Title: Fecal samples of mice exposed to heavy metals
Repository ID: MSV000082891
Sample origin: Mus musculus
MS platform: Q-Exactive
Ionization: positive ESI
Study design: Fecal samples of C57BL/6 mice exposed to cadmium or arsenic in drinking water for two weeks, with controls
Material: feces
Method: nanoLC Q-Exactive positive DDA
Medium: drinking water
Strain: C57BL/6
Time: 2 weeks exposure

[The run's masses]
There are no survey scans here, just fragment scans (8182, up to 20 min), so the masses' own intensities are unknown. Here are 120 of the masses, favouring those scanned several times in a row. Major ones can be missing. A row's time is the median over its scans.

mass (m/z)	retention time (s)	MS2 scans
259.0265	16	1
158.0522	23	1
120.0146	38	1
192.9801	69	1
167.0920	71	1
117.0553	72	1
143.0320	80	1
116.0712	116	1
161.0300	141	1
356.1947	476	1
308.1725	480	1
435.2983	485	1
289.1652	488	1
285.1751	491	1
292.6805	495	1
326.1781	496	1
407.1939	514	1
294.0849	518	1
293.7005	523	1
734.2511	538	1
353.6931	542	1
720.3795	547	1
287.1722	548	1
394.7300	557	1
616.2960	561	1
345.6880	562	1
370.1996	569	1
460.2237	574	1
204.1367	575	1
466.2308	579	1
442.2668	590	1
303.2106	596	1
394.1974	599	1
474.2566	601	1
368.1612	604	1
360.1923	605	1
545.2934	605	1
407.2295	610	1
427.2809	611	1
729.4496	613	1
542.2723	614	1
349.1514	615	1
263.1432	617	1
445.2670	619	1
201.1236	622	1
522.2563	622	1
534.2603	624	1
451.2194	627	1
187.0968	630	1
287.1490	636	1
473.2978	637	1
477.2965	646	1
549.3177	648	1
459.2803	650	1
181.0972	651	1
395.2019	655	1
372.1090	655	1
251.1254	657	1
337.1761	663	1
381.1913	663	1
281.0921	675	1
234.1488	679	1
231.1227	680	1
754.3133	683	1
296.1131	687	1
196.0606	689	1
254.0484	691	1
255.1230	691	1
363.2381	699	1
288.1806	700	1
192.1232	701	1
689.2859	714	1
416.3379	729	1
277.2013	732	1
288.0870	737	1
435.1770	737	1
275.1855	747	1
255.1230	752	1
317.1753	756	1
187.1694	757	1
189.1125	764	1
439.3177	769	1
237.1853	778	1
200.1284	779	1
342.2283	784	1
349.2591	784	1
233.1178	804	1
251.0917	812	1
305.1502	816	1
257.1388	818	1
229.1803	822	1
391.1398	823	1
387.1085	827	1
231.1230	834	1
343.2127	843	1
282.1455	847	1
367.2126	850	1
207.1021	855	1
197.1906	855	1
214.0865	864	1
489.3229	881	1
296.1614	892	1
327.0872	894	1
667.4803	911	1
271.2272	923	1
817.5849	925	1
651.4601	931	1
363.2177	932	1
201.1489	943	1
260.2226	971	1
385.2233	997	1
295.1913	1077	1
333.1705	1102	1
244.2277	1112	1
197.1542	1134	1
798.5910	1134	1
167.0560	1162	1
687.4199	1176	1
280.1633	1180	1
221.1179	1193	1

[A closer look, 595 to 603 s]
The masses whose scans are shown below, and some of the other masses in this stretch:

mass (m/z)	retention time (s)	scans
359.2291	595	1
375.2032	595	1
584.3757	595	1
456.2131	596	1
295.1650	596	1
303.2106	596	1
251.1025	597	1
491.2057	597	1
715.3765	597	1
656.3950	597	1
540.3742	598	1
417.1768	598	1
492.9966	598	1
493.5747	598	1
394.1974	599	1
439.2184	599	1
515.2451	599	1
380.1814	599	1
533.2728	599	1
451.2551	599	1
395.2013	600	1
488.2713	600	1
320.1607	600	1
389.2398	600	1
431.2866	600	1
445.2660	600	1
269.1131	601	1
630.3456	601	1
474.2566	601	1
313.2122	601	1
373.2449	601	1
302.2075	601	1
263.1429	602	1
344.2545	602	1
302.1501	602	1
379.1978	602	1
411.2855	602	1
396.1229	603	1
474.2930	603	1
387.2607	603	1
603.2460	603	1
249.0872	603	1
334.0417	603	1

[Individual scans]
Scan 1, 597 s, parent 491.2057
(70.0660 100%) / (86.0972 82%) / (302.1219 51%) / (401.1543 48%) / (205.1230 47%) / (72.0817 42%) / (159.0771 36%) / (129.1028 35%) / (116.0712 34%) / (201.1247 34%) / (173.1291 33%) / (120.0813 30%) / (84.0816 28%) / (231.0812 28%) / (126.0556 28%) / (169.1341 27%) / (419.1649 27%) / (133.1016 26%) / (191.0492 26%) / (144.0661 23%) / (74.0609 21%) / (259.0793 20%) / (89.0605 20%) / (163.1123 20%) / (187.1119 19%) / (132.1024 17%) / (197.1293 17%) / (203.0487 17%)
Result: Low-mass fragments fit 159.0771 C6H11N2O3+, 144.0661 C6H10NO3+, 133.1016 C10H13+, 129.1028 C6H13N2O+, 126.0556 C6H8NO2+, 120.0813 C8H10N+, 116.0712 C5H10NO2+, 89.0605 C4H9O2+, 86.0972 C5H12N+, 84.0816 C5H10N+, 74.0609 C3H8NO+, 72.0817 C4H10N+, 70.0660 C4H8N+.

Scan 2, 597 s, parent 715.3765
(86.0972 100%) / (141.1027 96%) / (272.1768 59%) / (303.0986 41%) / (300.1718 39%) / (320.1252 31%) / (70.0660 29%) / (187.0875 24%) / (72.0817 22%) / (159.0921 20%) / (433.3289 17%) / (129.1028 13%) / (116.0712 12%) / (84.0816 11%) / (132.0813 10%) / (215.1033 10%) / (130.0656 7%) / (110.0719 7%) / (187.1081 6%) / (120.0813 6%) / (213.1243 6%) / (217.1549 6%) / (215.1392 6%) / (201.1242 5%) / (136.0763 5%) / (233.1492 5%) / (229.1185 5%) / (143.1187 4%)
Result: Low-mass fragments fit 159.0921 C10H11N2+, 132.0813 C9H10N+, 130.0656 C9H8N+, 129.1028 C6H13N2O+, 120.0813 C8H10N+, 116.0712 C5H10NO2+, 110.0719 C5H8N3+, 86.0972 C5H12N+, 84.0816 C5H10N+, 72.0817 C4H10N+, 70.0660 C4H8N+.

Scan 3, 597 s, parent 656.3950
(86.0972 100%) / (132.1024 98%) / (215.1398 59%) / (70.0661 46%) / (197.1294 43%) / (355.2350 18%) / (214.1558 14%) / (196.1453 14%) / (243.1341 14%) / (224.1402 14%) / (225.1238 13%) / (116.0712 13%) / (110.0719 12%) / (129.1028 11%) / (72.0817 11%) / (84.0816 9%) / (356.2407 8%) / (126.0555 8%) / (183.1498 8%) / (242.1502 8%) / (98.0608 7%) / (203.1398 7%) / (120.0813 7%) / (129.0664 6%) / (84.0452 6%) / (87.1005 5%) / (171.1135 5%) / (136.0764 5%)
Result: Low-mass fragments fit 136.0764 C8H10NO+, 129.1028 C6H13N2O+, 129.0664 C5H9N2O2+, 126.0555 C6H8NO2+, 120.0813 C8H10N+, 116.0712 C5H10NO2+, 110.0719 C5H8N3+, 98.0608 C5H8NO+, 86.0972 C5H12N+, 84.0816 C5H10N+, 84.0452 C4H6NO+, 72.0817 C4H10N+, 70.0661 C4H8N+.

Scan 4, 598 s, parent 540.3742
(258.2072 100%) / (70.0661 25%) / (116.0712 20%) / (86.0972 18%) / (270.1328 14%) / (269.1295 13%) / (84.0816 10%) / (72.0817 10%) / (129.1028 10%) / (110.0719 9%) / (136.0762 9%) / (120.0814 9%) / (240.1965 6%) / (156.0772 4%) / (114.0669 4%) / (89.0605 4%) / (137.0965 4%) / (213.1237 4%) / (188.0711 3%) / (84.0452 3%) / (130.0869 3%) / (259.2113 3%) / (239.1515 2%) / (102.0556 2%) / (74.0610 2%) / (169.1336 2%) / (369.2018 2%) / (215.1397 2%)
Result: Low-mass fragments fit 129.1028 C6H13N2O+, 120.0814 C8H10N+, 116.0712 C5H10NO2+, 110.0719 C5H8N3+, 86.0972 C5H12N+, 84.0816 C5H10N+, 72.0817 C4H10N+, 70.0661 C4H8N+.

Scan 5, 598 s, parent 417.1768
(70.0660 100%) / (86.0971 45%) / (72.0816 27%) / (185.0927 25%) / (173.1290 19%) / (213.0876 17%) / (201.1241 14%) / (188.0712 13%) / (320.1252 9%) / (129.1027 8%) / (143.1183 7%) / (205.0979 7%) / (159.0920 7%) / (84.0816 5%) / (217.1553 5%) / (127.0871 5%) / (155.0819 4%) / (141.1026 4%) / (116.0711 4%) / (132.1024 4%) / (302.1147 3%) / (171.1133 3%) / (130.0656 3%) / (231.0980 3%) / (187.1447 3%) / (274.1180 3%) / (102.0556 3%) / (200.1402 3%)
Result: [M+H]+ of C20H24N4O6; probably O=C(O)CC(NC(=O)C1CCCN1)C(=O)NC(Cc1c[nH]c2ccccc12)C(=O)O or a near isomer. Estimated probability 0.72.
Peak assignments: 70.0660: C4H8N+; 72.0816: C4H10N+; 84.0816: C5H10N+; 86.0971: C5H12N+; 127.0871: C6H11N2O+; 129.1027: C6H13N2O+; 143.1183: C7H15N2O+; 155.0819: C7H11N2O2+; 159.0920: C10H11N2+; 173.1290: C8H17N2O2+; 185.0927: C8H13N2O3+; 188.0712: C11H10NO2+; 201.1241: C9H17N2O3+; 205.0979: C11H13N2O2+; 213.0876: C9H13N2O4+; 320.1252: C15H18N3O5+ (C5H7NO lost)

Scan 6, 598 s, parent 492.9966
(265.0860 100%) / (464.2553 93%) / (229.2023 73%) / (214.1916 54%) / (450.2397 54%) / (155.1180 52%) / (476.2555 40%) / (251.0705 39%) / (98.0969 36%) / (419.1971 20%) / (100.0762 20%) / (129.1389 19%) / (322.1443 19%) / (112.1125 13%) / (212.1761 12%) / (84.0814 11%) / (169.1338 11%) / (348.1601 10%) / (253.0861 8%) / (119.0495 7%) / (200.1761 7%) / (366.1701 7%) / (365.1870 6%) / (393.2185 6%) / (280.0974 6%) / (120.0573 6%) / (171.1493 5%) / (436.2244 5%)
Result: Low-mass fragments fit 129.1389 C7H17N2+, 112.1125 C7H14N+, 100.0762 C5H10NO+, 98.0969 C6H12N+, 84.0814 C5H10N+.

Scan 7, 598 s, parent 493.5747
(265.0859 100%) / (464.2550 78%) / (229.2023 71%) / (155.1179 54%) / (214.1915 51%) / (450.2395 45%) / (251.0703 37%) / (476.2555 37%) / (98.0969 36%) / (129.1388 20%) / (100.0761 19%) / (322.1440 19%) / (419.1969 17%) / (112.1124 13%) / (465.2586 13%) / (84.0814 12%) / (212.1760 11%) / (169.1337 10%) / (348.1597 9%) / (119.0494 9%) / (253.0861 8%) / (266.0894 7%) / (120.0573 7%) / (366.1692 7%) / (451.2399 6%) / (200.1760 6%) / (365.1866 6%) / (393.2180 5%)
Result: Low-mass fragments fit 129.1388 C7H17N2+, 112.1124 C7H14N+, 100.0761 C5H10NO+, 98.0969 C6H12N+, 84.0814 C5H10N+.

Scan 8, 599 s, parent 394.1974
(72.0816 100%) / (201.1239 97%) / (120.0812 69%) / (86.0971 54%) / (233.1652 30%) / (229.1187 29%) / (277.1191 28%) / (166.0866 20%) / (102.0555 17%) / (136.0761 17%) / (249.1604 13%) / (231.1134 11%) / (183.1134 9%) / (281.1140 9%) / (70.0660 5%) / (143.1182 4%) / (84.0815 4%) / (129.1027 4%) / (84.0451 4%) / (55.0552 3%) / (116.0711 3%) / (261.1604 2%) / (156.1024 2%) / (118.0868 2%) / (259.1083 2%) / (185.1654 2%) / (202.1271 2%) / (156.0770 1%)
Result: [M+H]+ of C19H27N3O6; a weak lead is Val-Glu-Phe, CC(C)C(N)C(=O)NC(CCC(=O)O)C(=O)NC(Cc1ccccc1)C(=O)O or something close to it. Estimated probability 0.69.
Peak assignments: 70.0660: C4H8N+; 72.0816: C4H10N+; 86.0971: C5H12N+; 102.0555: C4H8NO2+; 120.0812: C8H10N+; 136.0761: C8H10NO+; 143.1182: C7H15N2O+; 166.0866: C9H12NO2+; 183.1134: C9H15N2O2+; 201.1239: C9H17N2O3+ (C10H11NO3 lost); 229.1187: C10H17N2O4+ (C9H11NO2 lost); 231.1134: C13H15N2O2+ (C6H13NO4 lost); 233.1652: C14H21N2O+ (C5H7NO5 lost); 249.1604: C14H21N2O2+ (C5H7NO4 lost); 277.1191: C14H17N2O4+ (C5H11NO2 lost); 281.1140: C13H17N2O5+ (C6H11NO lost)

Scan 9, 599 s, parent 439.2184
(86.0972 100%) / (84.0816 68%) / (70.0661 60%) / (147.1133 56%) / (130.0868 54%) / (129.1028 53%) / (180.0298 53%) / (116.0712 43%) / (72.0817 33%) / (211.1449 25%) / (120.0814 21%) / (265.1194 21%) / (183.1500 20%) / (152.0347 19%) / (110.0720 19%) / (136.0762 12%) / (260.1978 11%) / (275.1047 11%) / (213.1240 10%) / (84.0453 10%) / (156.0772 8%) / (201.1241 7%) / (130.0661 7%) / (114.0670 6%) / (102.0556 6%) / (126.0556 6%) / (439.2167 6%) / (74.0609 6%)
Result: C18H32N4NaO7+; most likely C18H32N4O7 as [M+Na]+. No structure assigned. This ion alone may not settle the call. Estimated probability 0.77.
Peak assignments: 70.0661: C4H8N+; 72.0817: C4H10N+; 74.0609: C3H8NO+; 84.0453: C4H6NO+; 84.0816: C5H10N+; 86.0972: C5H12N+; 102.0556: C4H8NO2+; 110.0720: C5H8N3+; 114.0670: C4H8N3O+; 116.0712: C5H10NO2+; 120.0814: C8H10N+; 126.0556: C6H8NO2+; 129.1028: C6H13N2O+; 130.0661: C9H8N+; 130.0868: C6H12NO2+; 136.0762: C8H10NO+; 147.1133: C6H15N2O2+; 152.0347: C7H6NO3+; 156.0772: C6H10N3O2+; 180.0298: C8H6NO4+; 183.1500: C10H19N2O+; 201.1241: C9H17N2O3+; 211.1449: C11H19N2O2+; 213.1240: C10H17N2O3+; 260.1978: C12H26N3O3+ (C6H6NNaO4 lost); 265.1194: C13H17N2O4+; 439.2167: precursor

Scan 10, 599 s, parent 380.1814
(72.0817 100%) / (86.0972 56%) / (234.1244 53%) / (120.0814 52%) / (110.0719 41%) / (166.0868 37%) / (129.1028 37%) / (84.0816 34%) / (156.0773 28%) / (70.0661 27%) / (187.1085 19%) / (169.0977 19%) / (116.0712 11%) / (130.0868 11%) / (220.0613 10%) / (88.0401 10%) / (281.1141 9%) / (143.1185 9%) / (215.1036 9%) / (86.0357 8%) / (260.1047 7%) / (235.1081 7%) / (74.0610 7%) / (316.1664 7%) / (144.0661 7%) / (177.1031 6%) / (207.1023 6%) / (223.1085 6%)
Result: C18H26N3O6+; most likely C18H25N3O6 as [M+H]+. No structure assigned. Estimated probability 0.98. Class: Polypeptides.
Peak assignments: 70.0661: C4H8N+; 72.0817: C4H10N+; 74.0610: C3H8NO+; 84.0816: C5H10N+; 86.0972: C5H12N+; 88.0401: C3H6NO2+; 110.0719: C5H8N3+; 116.0712: C5H10NO2+; 120.0814: C8H10N+; 129.1028: C6H13N2O+; 130.0868: C6H12NO2+; 143.1185: C7H15N2O+; 144.0661: C6H10NO3+; 156.0773: C6H10N3O2+; 166.0868: C9H12NO2+; 169.0977: C8H13N2O2+; 177.1031: C10H13N2O+; 187.1085: C8H15N2O3+ (C10H11NO3 lost); 207.1023: C12H15O3+ (C6H11N3O3 lost); 215.1036: C9H15N2O4+ (C9H11NO2 lost); 220.0613: C11H10NO4+ (C7H16N2O2 lost); 223.1085: C11H15N2O3+ (C7H11NO3 lost); 234.1244: C12H16N3O2+ (C6H10O4 lost); 235.1081: C12H15N2O3+ (C6H11NO3 lost); 260.1047: C13H14N3O3+ (C5H12O3 lost); 281.1141: C13H17N2O5+ (C5H9NO lost); 316.1664: C17H22N3O3+ (CH2O2 + H2O lost)

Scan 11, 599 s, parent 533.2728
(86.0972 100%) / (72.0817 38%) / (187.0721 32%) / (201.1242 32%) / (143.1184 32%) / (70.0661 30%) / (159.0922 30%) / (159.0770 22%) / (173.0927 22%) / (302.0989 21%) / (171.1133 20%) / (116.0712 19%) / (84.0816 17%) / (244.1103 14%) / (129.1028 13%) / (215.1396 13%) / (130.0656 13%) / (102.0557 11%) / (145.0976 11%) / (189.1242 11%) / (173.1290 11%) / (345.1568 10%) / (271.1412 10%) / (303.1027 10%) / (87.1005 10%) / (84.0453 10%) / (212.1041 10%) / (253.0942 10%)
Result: Low-mass fragments fit 173.0927 C7H13N2O3+, 159.0922 C10H11N2+, 159.0770 C6H11N2O3+, 145.0976 C6H13N2O2+, 130.0656 C9H8N+, 129.1028 C6H13N2O+, 116.0712 C5H10NO2+, 102.0557 C4H8NO2+, 86.0972 C5H12N+, 84.0816 C5H10N+, 84.0453 C4H6NO+, 72.0817 C4H10N+, 70.0661 C4H8N+. Candidate ion formulas, none certain: C25H45N2O6S2+ 0.12.

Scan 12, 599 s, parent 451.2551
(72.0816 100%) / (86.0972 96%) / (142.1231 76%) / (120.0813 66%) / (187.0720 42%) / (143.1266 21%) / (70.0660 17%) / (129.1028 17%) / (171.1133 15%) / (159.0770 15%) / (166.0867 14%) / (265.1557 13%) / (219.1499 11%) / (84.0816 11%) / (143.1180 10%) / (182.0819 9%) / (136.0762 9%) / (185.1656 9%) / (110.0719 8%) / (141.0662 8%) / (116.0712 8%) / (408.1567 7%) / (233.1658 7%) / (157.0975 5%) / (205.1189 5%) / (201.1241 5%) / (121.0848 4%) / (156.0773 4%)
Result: Low-mass fragments fit 159.0770 C6H11N2O3+, 141.0662 C6H9N2O2+, 129.1028 C6H13N2O+, 120.0813 C8H10N+, 116.0712 C5H10NO2+, 110.0719 C5H8N3+, 86.0972 C5H12N+, 84.0816 C5H10N+, 72.0816 C4H10N+, 70.0660 C4H8N+.

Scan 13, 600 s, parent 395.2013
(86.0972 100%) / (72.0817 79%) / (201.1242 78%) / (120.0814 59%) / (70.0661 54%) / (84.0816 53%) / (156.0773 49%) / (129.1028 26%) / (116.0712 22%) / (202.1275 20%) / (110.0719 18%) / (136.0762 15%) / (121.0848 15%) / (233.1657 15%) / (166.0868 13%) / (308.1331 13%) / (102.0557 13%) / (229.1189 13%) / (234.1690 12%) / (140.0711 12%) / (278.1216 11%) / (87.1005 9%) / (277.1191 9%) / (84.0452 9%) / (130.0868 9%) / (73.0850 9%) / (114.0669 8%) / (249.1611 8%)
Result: C19H28N3O6+; most likely C19H27N3O6 as [M+H]+. No structure assigned. The selected precursor is its M+1 isotope peak. Estimated probability 0.78.

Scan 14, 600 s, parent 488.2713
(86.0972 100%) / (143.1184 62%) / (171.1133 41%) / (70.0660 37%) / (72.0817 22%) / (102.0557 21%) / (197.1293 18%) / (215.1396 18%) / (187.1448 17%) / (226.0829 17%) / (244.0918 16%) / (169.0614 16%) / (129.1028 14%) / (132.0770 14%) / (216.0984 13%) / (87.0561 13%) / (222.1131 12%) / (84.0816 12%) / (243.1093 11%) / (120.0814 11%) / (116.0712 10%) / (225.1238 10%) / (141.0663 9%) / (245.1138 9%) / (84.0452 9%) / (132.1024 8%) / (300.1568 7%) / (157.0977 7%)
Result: Low-mass fragments fit 169.0614 C7H9N2O3+, 141.0663 C6H9N2O2+, 132.1024 C6H14NO2+, 129.1028 C6H13N2O+, 120.0814 C8H10N+, 116.0712 C5H10NO2+, 102.0557 C4H8NO2+, 87.0561 C3H7N2O+, 86.0972 C5H12N+, 84.0816 C5H10N+, 84.0452 C4H6NO+, 72.0817 C4H10N+, 70.0660 C4H8N+.

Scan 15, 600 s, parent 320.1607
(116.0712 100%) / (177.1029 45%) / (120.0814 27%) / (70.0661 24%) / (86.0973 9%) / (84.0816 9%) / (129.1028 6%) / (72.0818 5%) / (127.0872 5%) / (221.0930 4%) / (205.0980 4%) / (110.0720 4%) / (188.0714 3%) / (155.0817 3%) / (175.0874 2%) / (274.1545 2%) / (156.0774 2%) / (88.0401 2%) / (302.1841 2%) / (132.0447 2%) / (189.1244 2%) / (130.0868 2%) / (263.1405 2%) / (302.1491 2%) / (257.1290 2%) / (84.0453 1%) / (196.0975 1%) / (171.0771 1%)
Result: [M+H]+ of C16H21N3O4; a weak lead is Gly-Phe-Pro, NCC(=O)NC(Cc1ccccc1)C(=O)N1CCCC1C(=O)O or something close to it. Estimated probability 0.52. Class: Carboxylic acids and derivatives.
Peak assignments: 70.0661: C4H8N+; 72.0818: C4H10N+; 84.0816: C5H10N+; 86.0973: C5H12N+; 116.0712: C5H10NO2+; 120.0814: C8H10N+; 127.0872: C6H11N2O+ (C10H11NO3 lost); 129.1028: C6H13N2O+ (C10H9NO3 lost); 177.1029: C10H13N2O+ (C6H9NO3 lost)
Possible structures for C16H21N3O4 [M+H]+ (probability): Gly-Phe-Pro, NCC(=O)NC(Cc1ccccc1)C(=O)N1CCCC1C(=O)O 43%; other 57%

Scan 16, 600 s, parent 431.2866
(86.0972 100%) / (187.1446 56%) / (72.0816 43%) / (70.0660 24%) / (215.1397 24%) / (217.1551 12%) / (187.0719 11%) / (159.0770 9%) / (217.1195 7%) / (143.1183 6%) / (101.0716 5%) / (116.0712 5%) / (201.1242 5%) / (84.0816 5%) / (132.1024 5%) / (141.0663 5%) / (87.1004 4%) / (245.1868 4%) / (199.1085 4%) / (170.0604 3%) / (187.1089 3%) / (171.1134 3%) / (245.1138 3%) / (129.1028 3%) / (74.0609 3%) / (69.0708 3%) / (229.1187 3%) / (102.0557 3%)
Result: Best ion formula, uncertain: C20H39N4O6+. Estimated probability 0.56.
Peak assignments: 70.0660: C4H8N+; 72.0816: C4H10N+; 84.0816: C5H10N+; 86.0972: C5H12N+; 101.0716: C4H9N2O+; 116.0712: C5H10NO2+; 132.1024: C6H14NO2+; 141.0663: C6H9N2O2+; 143.1183: C7H15N2O+; 159.0770: C6H11N2O3+; 187.0719: C7H11N2O4+; 187.1446: C9H19N2O2+; 201.1242: C9H17N2O3+; 215.1397: C10H19N2O3+; 217.1195: C9H17N2O4+; 217.1551: C10H21N2O3+

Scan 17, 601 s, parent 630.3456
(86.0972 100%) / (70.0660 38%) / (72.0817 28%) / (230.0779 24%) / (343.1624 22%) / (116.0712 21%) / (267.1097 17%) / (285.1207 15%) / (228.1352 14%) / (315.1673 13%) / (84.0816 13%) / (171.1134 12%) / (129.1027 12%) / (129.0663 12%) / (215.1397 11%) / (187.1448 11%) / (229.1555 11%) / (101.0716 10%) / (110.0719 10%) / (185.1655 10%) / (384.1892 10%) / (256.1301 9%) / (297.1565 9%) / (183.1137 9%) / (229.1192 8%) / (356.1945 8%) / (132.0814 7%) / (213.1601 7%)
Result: C27H48N7O10+; most likely C27H47N7O10 as [M+H]+. No structure assigned. A better scan would help confirm this. Estimated probability 0.83.
Peak assignments: 70.0660: C4H8N+; 72.0817: C4H10N+; 84.0816: C5H10N+; 86.0972: C5H12N+; 101.0716: C4H9N2O+; 110.0719: C5H8N3+; 116.0712: C5H10NO2+; 129.0663: C5H9N2O2+; 129.1027: C6H13N2O+; 132.0814: C9H10N+; 171.1134: C8H15N2O2+; 183.1137: C9H15N2O2+; 185.1655: C10H21N2O+; 187.1448: C9H19N2O2+; 213.1601: C11H21N2O2+; 215.1397: C10H19N2O3+; 228.1352: C10H18N3O3+; 229.1192: C10H17N2O4+; 229.1555: C11H21N2O3+; 230.0779: C8H12N3O5+; 256.1301: C11H18N3O4+

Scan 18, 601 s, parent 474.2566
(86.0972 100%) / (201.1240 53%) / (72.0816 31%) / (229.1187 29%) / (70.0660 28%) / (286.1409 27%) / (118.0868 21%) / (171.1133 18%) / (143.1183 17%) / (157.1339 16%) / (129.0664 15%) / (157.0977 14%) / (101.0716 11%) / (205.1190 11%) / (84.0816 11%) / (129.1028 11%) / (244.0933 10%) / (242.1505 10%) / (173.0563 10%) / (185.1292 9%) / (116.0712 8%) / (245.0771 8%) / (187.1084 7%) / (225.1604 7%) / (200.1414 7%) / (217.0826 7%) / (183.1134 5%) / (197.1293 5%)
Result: C20H36N5O8+; most likely C20H35N5O8 as [M+H]+. No structure assigned. A better scan would help confirm this. Estimated probability 0.82.
Peak assignments: 70.0660: C4H8N+; 72.0816: C4H10N+; 84.0816: C5H10N+; 86.0972: C5H12N+; 101.0716: C4H9N2O+; 116.0712: C5H10NO2+; 118.0868: C5H12NO2+; 129.0664: C5H9N2O2+; 129.1028: C6H13N2O+; 143.1183: C7H15N2O+; 157.0977: C7H13N2O2+; 157.1339: C8H17N2O+; 171.1133: C8H15N2O2+; 173.0563: C6H9N2O4+; 183.1134: C9H15N2O2+; 185.1292: C9H17N2O2+; 187.1084: C8H15N2O3+; 197.1293: C10H17N2O2+; 201.1240: C9H17N2O3+; 205.1190: C8H17N2O4+; 217.0826: C8H13N2O5+; 225.1604: C12H21N2O2+; 229.1187: C10H17N2O4+; 242.1505: C11H20N3O3+; 244.0933: C9H14N3O5+; 286.1409: C12H20N3O5+ (C8H16N2O3 lost)

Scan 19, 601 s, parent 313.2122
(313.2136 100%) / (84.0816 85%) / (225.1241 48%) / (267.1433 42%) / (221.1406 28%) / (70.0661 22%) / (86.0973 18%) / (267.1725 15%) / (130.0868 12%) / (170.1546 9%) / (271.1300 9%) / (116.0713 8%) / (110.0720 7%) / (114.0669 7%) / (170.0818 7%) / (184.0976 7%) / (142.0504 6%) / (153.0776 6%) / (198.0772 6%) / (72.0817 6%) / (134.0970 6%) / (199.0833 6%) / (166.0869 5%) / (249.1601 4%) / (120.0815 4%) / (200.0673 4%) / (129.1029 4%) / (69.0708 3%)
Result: Low-mass fragments fit 142.0504 C6H8NO3+, 134.0970 C9H12N+, 130.0868 C6H12NO2+, 116.0713 C5H10NO2+, 110.0720 C5H8N3+, 86.0973 C5H12N+, 84.0816 C5H10N+, 72.0817 C4H10N+, 70.0661 C4H8N+.

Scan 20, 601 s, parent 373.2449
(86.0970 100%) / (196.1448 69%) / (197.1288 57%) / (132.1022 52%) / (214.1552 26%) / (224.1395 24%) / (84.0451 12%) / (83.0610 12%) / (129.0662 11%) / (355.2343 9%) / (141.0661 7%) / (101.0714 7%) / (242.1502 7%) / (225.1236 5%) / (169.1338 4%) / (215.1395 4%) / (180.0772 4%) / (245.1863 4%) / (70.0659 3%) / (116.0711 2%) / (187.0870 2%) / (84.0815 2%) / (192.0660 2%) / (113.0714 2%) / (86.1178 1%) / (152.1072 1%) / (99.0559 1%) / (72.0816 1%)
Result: C17H33N4O5+; most likely C17H32N4O5 as [M+H]+. No structure assigned. Estimated probability 0.98.
Peak assignments: 83.0610: C4H7N2+; 84.0451: C4H6NO+; 86.0970: C5H12N+; 101.0714: C4H9N2O+; 129.0662: C5H9N2O2+; 132.1022: C6H14NO2+; 141.0661: C6H9N2O2+; 169.1338: C9H17N2O+; 196.1448: C10H18N3O+ (C7H15NO4 lost); 197.1288: C10H17N2O2+ (C7H16N2O3 lost); 214.1552: C10H20N3O2+ (C7H13NO3 lost); 224.1395: C11H18N3O2+ (C6H15NO3 lost); 225.1236: C11H17N2O3+ (C6H16N2O2 lost); 242.1502: C11H20N3O3+ (C6H13NO2 lost); 355.2343: C17H31N4O4+ (H2O lost)
Possible structures for C17H32N4O5 [M+H]+ (probability): Gln-Ile-Leu, CCC(C)C(NC(=O)C(N)CCC(N)=O)C(=O)NC(CC(C)C)C(=O)O 8%; Gln-Leu-Ile, CCC(C)C(NC(=O)C(CC(C)C)NC(=O)C(N)CCC(N)=O)C(=O)O 5%; Gln-Leu-Leu, CC(C)CC(NC(=O)C(CC(C)C)NC(=O)C(N)CCC(N)=O)C(=O)O 5%; other 82%

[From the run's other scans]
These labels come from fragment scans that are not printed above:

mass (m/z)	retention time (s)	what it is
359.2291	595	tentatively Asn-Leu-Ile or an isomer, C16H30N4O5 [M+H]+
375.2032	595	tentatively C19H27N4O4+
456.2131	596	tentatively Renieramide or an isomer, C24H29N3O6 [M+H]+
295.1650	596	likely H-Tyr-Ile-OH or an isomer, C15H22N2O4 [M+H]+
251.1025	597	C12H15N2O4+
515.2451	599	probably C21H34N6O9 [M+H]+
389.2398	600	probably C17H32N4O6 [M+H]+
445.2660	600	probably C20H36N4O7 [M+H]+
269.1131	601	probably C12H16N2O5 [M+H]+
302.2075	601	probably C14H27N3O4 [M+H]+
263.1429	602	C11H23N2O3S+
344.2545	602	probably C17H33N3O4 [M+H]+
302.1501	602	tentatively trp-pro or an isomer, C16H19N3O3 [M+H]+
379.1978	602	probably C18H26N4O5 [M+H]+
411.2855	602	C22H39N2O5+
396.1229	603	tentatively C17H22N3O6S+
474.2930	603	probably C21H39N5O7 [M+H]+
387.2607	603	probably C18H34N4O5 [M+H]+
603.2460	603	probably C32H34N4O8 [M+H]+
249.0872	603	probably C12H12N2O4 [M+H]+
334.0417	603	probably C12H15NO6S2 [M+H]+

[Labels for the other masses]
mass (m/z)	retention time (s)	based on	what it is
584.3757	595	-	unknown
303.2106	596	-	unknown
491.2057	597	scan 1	unknown
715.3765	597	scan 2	unknown
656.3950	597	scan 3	unknown
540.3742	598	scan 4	unknown
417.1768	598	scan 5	likely O=C(O)CC(NC(=O)C1CCCN1)C(=O)NC(Cc1c[nH]c2ccccc12)C(=O)O or an isomer, C20H24N4O6 [M+H]+
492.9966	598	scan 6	unknown
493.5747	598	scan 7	unknown
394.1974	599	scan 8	tentatively Val-Glu-Phe or an isomer, C19H27N3O6 [M+H]+
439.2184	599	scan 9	probably C18H32N4O7 [M+Na]+
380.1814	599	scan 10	probably C18H25N3O6 [M+H]+
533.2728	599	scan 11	unknown
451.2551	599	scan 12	unknown
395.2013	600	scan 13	perhaps an isotope peak of C19H28N3O6+
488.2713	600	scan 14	unknown
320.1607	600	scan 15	tentatively Gly-Phe-Pro or an isomer, C16H21N3O4 [M+H]+
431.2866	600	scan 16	tentatively C20H39N4O6+
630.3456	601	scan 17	probably C27H47N7O10 [M+H]+
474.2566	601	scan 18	probably C20H35N5O8 [M+H]+
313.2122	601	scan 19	unknown
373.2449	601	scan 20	probably C17H32N4O5 [M+H]+